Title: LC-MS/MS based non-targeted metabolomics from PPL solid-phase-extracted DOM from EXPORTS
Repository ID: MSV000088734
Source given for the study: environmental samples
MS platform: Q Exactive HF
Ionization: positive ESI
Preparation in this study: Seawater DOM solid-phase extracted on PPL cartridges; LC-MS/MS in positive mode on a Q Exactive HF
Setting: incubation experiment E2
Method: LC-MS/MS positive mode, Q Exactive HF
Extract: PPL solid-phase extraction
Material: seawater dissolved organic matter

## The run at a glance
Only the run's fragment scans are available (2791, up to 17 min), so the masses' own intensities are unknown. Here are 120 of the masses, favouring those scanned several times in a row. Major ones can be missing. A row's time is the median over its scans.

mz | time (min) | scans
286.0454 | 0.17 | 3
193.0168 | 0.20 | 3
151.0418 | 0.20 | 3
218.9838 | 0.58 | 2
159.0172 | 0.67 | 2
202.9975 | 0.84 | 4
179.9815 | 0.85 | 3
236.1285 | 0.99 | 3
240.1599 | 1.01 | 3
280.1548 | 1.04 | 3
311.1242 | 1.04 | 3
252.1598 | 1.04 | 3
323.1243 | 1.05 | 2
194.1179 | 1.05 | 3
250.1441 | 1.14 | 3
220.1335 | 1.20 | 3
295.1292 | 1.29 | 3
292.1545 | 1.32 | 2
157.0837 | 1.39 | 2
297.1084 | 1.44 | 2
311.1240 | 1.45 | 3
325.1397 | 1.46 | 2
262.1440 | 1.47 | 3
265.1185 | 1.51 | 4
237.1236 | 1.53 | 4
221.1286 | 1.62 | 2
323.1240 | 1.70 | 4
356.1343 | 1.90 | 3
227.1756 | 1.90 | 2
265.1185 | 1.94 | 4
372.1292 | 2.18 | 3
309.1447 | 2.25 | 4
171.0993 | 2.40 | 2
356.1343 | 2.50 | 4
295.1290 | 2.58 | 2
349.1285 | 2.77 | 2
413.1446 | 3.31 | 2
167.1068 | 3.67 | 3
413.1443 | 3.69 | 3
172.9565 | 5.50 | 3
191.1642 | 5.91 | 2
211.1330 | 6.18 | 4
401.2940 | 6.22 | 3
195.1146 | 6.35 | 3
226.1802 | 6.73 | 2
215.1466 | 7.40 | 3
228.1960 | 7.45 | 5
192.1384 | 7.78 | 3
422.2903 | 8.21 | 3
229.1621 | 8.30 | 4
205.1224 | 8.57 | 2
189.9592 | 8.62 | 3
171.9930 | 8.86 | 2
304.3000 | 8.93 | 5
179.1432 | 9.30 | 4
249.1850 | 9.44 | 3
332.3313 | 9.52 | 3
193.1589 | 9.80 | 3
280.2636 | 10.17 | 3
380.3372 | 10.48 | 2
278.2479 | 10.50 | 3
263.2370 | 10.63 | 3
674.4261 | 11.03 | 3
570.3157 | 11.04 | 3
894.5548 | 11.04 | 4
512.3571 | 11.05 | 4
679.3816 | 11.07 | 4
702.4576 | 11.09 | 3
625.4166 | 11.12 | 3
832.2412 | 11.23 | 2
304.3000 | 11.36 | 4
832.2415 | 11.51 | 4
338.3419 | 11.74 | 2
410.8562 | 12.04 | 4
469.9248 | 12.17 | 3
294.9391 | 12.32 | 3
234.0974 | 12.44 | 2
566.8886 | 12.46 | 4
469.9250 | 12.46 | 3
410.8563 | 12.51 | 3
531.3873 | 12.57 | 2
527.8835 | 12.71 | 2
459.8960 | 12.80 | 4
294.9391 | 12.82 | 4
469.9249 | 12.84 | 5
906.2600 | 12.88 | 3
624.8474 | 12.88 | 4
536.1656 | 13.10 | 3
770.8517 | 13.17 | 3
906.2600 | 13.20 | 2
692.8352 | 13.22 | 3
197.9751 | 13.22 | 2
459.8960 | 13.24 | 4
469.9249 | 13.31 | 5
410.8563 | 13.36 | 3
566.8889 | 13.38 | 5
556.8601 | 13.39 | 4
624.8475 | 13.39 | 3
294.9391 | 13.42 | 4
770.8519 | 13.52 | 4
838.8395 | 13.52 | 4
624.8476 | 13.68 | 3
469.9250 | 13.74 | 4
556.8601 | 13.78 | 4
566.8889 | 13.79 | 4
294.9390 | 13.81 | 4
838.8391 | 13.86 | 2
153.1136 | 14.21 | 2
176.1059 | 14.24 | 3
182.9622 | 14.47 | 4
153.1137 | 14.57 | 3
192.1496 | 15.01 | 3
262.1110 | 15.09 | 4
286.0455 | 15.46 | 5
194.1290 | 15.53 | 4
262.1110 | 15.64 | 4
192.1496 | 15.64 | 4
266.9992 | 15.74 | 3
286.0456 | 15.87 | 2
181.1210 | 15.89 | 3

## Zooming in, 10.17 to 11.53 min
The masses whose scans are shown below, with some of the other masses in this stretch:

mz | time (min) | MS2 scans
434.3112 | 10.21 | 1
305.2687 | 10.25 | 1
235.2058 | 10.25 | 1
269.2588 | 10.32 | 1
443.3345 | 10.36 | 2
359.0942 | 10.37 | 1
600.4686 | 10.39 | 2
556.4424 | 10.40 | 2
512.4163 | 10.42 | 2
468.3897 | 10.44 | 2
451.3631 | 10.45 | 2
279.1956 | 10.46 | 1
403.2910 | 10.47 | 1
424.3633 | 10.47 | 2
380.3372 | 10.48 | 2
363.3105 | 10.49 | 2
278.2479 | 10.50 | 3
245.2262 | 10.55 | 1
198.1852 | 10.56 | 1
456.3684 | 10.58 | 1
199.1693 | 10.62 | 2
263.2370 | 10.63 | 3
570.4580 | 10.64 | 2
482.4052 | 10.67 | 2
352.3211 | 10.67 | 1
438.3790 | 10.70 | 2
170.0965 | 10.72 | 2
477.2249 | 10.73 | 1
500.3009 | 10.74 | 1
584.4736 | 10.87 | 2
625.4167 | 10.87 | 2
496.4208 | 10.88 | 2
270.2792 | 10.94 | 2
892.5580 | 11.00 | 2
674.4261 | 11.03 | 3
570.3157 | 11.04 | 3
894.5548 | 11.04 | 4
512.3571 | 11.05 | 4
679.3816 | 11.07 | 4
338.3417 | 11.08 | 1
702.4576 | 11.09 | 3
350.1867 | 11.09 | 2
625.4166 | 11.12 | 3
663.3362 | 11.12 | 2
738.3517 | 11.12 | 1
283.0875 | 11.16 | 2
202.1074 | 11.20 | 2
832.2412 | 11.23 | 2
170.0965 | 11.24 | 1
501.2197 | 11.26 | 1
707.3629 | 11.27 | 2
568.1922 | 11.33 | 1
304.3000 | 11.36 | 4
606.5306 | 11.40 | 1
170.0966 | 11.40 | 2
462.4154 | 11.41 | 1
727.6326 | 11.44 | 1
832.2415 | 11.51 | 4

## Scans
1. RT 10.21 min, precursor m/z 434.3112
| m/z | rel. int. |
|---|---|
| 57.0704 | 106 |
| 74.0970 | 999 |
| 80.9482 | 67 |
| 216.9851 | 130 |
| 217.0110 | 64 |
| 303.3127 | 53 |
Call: Ion formula probably C22H44NO7+. A better scan would help confirm this.
Peaks:
- 57.0704: C4H9+
- 74.0970: C4H12N+

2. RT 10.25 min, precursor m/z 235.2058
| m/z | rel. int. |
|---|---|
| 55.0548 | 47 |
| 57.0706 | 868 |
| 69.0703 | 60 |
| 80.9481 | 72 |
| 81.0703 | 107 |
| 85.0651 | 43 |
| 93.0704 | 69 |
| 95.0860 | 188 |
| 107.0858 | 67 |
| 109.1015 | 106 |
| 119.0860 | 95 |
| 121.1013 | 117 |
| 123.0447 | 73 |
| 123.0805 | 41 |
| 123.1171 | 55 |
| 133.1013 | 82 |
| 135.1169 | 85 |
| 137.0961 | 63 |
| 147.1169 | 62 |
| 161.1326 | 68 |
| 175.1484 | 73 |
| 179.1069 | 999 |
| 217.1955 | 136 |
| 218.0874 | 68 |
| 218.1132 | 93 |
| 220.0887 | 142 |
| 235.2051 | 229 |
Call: Ion formula C16H27O+; adduct and structure open.
Peaks:
- 55.0548: C4H7+
- 57.0706: C4H9+
- 69.0703: C5H9+
- 81.0703: C6H9+
- 85.0651: C5H9O+
- 93.0704: C7H9+
- 95.0860: C7H11+
- 107.0858: C8H11+
- 109.1015: C8H13+
- 119.0860: C9H11+
- 121.1013: C9H13+
- 123.0805: C8H11O+
- 123.1171: C9H15+
- 133.1013: C10H13+
- 135.1169: C10H15+
- 137.0961: C9H13O+
- 147.1169: C11H15+
- 161.1326: C12H17+
- 175.1484: C13H19+
- 217.1955: C16H25+
- 235.2051: C16H27O+ (precursor)

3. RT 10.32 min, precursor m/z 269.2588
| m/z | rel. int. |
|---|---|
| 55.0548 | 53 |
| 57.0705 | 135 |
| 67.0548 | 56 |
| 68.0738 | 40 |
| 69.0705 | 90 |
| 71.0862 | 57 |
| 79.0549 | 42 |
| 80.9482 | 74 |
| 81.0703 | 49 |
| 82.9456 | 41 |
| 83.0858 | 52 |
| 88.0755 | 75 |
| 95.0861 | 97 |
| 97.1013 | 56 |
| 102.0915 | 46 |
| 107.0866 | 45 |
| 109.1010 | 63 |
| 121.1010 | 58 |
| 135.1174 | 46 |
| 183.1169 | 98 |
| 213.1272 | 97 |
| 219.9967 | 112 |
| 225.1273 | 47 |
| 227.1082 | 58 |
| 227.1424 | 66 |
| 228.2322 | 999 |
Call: [M+CH3CN+H]+ of C14H29NO; a weak lead is Tetradecanamide, CCCCCCCCCCCCCC(N)=O or something close to it. This ion alone may not settle the call.
Peaks:
- 55.0548: C4H7+
- 57.0705: C4H9+
- 67.0548: C5H7+
- 69.0705: C5H9+
- 71.0862: C5H11+
- 79.0549: C6H7+
- 81.0703: C6H9+
- 83.0858: C6H11+
- 88.0755: C4H10NO+
- 95.0861: C7H11+
- 97.1013: C7H13+
- 102.0915: C5H12NO+
- 107.0866: C8H11+
- 109.1010: C8H13+
- 121.1010: C9H13+
- 135.1174: C10H15+
- 228.2322: C14H30NO+

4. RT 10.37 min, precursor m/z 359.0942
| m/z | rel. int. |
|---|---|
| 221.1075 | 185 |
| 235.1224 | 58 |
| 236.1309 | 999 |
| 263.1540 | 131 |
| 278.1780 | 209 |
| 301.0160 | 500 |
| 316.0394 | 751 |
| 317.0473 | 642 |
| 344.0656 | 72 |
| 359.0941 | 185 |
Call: Mass differences fit C3H6 to 317.0473. Tentative formulas, best first: C14H20ClN4O3S+, score 0.11.

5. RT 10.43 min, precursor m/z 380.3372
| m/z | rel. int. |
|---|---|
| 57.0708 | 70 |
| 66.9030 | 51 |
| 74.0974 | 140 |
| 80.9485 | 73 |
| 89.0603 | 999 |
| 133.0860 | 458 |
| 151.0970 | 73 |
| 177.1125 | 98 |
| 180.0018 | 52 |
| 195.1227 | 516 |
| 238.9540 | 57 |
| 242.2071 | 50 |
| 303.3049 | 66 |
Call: [M+NH4]+ of C20H42O5; a weak lead is 3,6,9,12-Tetraoxatetracosan-1-ol, CCCCCCCCCCCCOCCOCCOCCOCCO or something close to it. Class: Organooxygen compounds.
Peaks:
- 57.0708: C4H9+
- 151.0970: C6H15O4+
- 195.1227: C8H19O5+

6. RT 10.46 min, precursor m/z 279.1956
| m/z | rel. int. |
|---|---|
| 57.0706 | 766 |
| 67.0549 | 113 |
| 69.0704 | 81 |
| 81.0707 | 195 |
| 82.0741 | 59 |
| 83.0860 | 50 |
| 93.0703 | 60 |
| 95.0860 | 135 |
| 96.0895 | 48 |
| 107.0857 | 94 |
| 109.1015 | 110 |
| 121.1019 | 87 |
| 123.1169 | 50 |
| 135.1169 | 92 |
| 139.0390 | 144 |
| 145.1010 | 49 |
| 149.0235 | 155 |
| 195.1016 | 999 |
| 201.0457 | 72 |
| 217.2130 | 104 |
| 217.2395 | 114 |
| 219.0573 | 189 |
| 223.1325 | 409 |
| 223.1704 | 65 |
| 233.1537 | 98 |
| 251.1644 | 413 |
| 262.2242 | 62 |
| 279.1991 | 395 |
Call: Ion C17H27O3+, likely [M+H]+ of C17H26O3; structure open. Class: Benzene and substituted derivatives.
Peaks:
- 57.0706: C4H9+
- 67.0549: C5H7+
- 69.0704: C5H9+
- 81.0707: C6H9+
- 83.0860: C6H11+
- 93.0703: C7H9+
- 95.0860: C7H11+
- 107.0857: C8H11+
- 109.1015: C8H13+
- 121.1019: C9H13+
- 123.1169: C9H15+
- 135.1169: C10H15+
- 139.0390: C7H7O3+
- 145.1010: C11H13+
- 195.1016: C11H15O3+
- 223.1704: C14H23O2+
- 233.1537: C15H21O2+
- 251.1644: C15H23O3+
- 279.1991: C17H27O3+ (precursor)
Structure candidates for C17H26O3 [M+H]+, most likely first:
- ethyl 3,5-ditert-butyl-4-hydroxybenzoate, CCOC(=O)c1cc(C(C)(C)C)c(O)c(C(C)(C)C)c1 (0.50)
- something else (0.50)

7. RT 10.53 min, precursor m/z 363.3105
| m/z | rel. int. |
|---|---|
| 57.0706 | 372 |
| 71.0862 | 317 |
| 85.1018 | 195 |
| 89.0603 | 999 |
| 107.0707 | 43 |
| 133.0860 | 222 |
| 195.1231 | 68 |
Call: Elutes with scan 5, and the two masses fit one molecule, C20H42O5, as [M+NH4]+ there and [M+H]+ here. Level 2: 3,6,9,12-Tetraoxatetracosan-1-ol | C20H42O5 | [M+H]+ | C(COCCOCCCCCCCCCCCC)OCCOCCO Branching and double-bond position are not determined by this spectrum.
Peaks:
- 57.0706: C4H9+
- 71.0862: C5H11+
- 85.1018: C6H13+
- 107.0707: C4H11O3+
- 195.1231: C8H19O5+

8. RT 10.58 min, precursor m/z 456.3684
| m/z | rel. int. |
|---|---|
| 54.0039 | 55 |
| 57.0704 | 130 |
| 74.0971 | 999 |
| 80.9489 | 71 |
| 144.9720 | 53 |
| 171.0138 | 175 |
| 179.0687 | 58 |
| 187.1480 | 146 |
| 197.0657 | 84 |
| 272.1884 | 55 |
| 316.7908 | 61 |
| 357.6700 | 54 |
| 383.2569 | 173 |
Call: Low-mass fragments fit 74.0971 C4H12N+, 57.0704 C4H9+. Tentative formulas, best first: C26H50NO5+, score 0.23.

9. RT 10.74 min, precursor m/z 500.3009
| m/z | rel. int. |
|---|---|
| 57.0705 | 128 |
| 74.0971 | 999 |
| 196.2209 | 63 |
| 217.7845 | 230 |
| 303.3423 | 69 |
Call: Ion formula probably C29H42NO6+. A better scan would help confirm this.
Peaks:
- 57.0705: C4H9+
- 74.0971: C4H12N+

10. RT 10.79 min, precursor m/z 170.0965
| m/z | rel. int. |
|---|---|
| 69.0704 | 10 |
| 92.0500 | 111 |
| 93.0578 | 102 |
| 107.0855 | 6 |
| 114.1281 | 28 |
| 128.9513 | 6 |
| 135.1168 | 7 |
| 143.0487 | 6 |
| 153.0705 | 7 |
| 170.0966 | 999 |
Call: Ion formula C12H12N+; adduct and structure open. Class: Benzene and substituted derivatives.
Peaks:
- 92.0500: C6H6N+
- 93.0578: C6H7N+•
- 153.0705: C12H9+
- 170.0966: C12H12N+ (precursor)

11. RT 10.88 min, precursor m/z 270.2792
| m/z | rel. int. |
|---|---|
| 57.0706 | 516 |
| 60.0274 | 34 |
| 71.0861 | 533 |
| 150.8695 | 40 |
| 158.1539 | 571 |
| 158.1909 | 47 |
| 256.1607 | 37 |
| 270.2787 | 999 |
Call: Ion C17H36NO+, likely [M+H]+ of C17H35NO; structure open.
Peaks:
- 57.0706: C4H9+
- 71.0861: C5H11+
- 158.1539: C9H20NO+
- 158.1909: C10H24N+
- 270.2787: C17H36NO+ (precursor)
Structure candidates for C17H35NO [M+H]+, most likely first:
- N,N-bis(2-ethylhexyl)formamide, CCCCC(CC)CN(C=O)CC(CC)CCCC (0.28)
- N,N-dioctylformamide, CCCCCCCCN(C=O)CCCCCCCC (0.06)
- N-octylnonanamide, CCCCCCCCNC(=O)CCCCCCCC (0.04)
- something else (0.62)

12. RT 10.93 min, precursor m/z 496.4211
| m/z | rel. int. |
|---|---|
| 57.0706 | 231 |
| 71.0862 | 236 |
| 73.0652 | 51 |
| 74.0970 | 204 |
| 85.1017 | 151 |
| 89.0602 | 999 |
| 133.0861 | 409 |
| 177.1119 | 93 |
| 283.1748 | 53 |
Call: Ion formula C26H58NO7+; adduct and structure open. Class: Organooxygen compounds.
Peaks:
- 57.0706: C4H9+
- 71.0862: C5H11+
- 73.0652: C4H9O+
- 85.1017: C6H13+

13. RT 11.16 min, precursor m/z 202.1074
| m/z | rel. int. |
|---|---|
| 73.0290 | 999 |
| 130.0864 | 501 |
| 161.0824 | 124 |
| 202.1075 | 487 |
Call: Ion formula C9H16NO4+; adduct and structure open. Class: Carboxylic acids and derivatives.
Peaks:
- 73.0290: C3H5O2+
- 130.0864: C6H12NO2+
- 202.1075: C9H16NO4+ (precursor)

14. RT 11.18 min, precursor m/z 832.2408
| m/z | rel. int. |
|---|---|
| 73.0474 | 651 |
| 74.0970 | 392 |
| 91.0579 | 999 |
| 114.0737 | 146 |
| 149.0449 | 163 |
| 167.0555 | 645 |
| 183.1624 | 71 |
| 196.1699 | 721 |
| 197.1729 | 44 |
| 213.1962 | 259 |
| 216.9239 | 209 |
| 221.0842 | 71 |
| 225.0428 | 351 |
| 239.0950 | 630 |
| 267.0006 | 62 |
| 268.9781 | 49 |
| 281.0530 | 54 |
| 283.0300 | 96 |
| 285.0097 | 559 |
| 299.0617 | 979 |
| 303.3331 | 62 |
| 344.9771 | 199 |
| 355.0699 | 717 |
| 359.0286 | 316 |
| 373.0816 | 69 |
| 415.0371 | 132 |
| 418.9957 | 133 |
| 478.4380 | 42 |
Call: Likely siloxane background ion.

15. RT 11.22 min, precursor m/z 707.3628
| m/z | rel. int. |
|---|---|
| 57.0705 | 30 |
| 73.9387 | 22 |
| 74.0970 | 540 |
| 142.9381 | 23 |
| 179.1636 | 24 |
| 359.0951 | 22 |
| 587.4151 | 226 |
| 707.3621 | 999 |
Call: Low-mass fragments fit 74.0970 C4H12N+, 57.0705 C4H9+.

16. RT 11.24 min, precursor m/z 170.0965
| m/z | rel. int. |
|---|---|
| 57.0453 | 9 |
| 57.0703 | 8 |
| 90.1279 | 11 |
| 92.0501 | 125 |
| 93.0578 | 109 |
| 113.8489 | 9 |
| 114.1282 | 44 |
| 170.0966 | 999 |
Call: Ion formula C12H12N+; adduct and structure open. Class: Benzene and substituted derivatives.
Peaks:
- 92.0501: C6H6N+
- 93.0578: C6H7N+•
- 170.0966: C12H12N+ (precursor)

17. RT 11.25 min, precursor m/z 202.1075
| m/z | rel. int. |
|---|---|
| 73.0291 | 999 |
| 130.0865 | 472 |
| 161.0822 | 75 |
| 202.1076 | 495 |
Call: Ion formula C9H16NO4+; adduct and structure open. Class: Carboxylic acids and derivatives.
Peaks:
- 73.0291: C3H5O2+
- 130.0865: C6H12NO2+
- 161.0822: C7H13O4+
- 202.1076: C9H16NO4+ (precursor)

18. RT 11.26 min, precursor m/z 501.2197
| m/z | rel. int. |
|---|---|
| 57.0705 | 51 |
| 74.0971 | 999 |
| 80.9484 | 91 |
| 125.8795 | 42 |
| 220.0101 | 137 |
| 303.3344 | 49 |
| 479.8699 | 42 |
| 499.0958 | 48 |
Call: Low-mass fragments fit 74.0971 C4H12N+, 57.0705 C4H9+.

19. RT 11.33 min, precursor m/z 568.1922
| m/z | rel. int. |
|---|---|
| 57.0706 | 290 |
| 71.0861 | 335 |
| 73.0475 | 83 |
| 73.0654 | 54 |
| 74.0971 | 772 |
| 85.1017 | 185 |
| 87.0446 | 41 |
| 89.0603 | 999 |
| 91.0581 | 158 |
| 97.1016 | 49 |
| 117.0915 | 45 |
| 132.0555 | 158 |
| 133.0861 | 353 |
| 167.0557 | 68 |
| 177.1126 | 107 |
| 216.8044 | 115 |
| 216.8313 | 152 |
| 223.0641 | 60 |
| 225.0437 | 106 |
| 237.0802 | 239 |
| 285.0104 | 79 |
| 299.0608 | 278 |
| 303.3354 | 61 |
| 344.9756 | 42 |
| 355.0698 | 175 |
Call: Low-mass fragments fit 133.0861 C6H13O3+, 89.0603 C4H9O2+, 85.1017 C6H13+, 74.0971 C4H12N+, 73.0654 C4H9O+, 71.0861 C5H11+.

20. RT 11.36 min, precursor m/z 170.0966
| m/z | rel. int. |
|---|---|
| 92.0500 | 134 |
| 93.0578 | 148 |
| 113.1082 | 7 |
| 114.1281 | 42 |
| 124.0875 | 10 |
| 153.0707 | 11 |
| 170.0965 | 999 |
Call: Ion formula C12H12N+; adduct and structure open. Class: Benzene and substituted derivatives.
Peaks:
- 92.0500: C6H6N+
- 93.0578: C6H7N+•
- 153.0707: C12H9+
- 170.0965: C12H12N+ (precursor)

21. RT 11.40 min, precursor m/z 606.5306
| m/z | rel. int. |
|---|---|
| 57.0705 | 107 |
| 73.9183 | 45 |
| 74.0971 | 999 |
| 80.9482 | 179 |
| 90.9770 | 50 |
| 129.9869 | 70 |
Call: Low-mass fragments fit 74.0971 C4H12N+, 57.0705 C4H9+. Tentative formulas, best first: C34H72NO7+, score 0.40.

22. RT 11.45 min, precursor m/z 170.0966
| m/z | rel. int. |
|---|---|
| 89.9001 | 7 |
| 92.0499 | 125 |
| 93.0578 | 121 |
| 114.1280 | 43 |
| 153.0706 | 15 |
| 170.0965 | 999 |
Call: Ion formula C12H12N+; adduct and structure open. Class: Benzene and substituted derivatives.
Peaks:
- 92.0499: C6H6N+
- 93.0578: C6H7N+•
- 153.0706: C12H9+
- 170.0965: C12H12N+ (precursor)

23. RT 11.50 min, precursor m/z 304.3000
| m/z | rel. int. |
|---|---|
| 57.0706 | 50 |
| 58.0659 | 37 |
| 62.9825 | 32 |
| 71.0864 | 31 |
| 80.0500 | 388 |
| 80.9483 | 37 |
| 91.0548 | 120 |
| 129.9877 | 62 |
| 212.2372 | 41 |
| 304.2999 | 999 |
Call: [M]+ of C21H38N: Cetylpyridinium, CCCCCCCCCCCCCCCC[n+]1ccccc1, or an isomer much like it. Class: Pyridines and derivatives.
Peaks:
- 57.0706: C4H9+
- 58.0659: C3H8N+
- 71.0864: C5H11+
- 80.0500: C5H6N+
- 91.0548: C7H7+
- 212.2372: C14H30N+
- 304.2999: C21H38N+ (precursor)

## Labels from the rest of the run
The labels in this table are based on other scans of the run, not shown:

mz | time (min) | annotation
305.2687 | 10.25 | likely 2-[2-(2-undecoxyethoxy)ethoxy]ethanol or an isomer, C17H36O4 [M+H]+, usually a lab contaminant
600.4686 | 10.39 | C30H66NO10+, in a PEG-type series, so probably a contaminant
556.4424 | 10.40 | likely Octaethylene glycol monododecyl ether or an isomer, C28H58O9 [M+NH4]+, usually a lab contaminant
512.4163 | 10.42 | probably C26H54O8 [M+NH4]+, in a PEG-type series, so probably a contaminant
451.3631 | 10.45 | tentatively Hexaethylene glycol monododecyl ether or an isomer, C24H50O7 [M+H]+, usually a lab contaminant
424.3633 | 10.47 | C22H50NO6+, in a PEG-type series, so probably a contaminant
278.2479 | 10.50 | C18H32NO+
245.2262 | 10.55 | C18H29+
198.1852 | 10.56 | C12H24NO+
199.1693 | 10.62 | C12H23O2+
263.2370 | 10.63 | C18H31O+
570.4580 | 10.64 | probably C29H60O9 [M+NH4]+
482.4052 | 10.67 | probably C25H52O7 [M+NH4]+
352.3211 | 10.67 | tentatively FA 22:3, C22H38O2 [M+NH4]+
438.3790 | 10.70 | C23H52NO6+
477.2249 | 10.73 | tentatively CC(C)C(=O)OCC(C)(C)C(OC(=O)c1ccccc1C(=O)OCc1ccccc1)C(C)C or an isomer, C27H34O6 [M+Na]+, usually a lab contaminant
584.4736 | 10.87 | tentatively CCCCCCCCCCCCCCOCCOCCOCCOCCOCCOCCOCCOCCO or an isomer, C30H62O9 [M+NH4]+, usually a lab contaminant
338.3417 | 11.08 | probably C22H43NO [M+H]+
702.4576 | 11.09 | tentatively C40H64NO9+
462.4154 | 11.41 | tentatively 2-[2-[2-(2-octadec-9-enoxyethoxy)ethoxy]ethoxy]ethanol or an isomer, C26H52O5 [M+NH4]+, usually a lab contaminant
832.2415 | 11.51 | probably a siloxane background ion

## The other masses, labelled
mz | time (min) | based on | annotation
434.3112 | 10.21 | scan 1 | tentatively C22H44NO7+
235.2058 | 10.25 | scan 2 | C16H27O+
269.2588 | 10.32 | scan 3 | tentatively Tetradecanamide or an isomer, C14H29NO [M+CH3CN+H]+, usually a lab contaminant
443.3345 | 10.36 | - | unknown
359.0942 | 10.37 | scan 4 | unknown
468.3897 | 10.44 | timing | probably [M+NH4]+ of the molecule that gives 451.3631 (tentatively Hexaethylene glycol monododecyl ether or an isomer), usually a lab contaminant
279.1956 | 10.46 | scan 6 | probably C17H26O3 [M+H]+
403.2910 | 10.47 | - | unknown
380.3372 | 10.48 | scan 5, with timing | probably [M+NH4]+ of the molecule that gives 363.3105 (putatively 3,6,9,12-Tetraoxatetracosan-1-ol or an isomer), usually a lab contaminant
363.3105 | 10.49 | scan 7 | putatively 3,6,9,12-Tetraoxatetracosan-1-ol or an isomer, C20H42O5 [M+H]+, usually a lab contaminant
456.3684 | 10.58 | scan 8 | unknown
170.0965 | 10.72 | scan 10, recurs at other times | C12H12N+ (perhaps background, or a peak's tail)
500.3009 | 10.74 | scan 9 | tentatively C29H42NO6+
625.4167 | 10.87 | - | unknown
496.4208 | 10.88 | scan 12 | C26H58NO7+, in a PEG-type series, so probably a contaminant
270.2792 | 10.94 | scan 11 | probably C17H35NO [M+H]+
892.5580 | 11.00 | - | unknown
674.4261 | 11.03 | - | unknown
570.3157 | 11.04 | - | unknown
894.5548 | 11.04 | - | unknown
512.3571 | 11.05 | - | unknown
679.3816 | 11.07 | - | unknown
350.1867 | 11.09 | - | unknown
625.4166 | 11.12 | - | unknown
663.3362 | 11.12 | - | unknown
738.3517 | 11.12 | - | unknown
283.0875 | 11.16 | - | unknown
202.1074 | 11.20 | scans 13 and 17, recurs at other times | C9H16NO4+ (perhaps background, or a peak's tail)
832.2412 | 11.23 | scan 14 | probably a siloxane background ion
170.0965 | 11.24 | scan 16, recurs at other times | C12H12N+ (perhaps background, or a peak's tail)
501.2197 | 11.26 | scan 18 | unknown
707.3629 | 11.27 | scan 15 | unknown
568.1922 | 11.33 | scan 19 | unknown
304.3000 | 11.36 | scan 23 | Cetylpyridinium or an isomer, C21H38N [M]+, usually a lab contaminant
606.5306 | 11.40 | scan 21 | unknown
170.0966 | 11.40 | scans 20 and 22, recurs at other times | C12H12N+ (perhaps background, or a peak's tail)
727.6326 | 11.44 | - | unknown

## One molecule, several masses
- At 10.45 min, 2 masses probably come from one molecule, tentatively Hexaethylene glycol monododecyl ether or an isomer (C24H50O7), usually a lab contaminant: 451.3631 [M+H]+ and 468.3897 [M+NH4]+.
- At 10.49 min, 2 masses probably come from one molecule, putatively 3,6,9,12-Tetraoxatetracosan-1-ol or an isomer (C20H42O5), usually a lab contaminant: 363.3105 [M+H]+ and 380.3372 [M+NH4]+.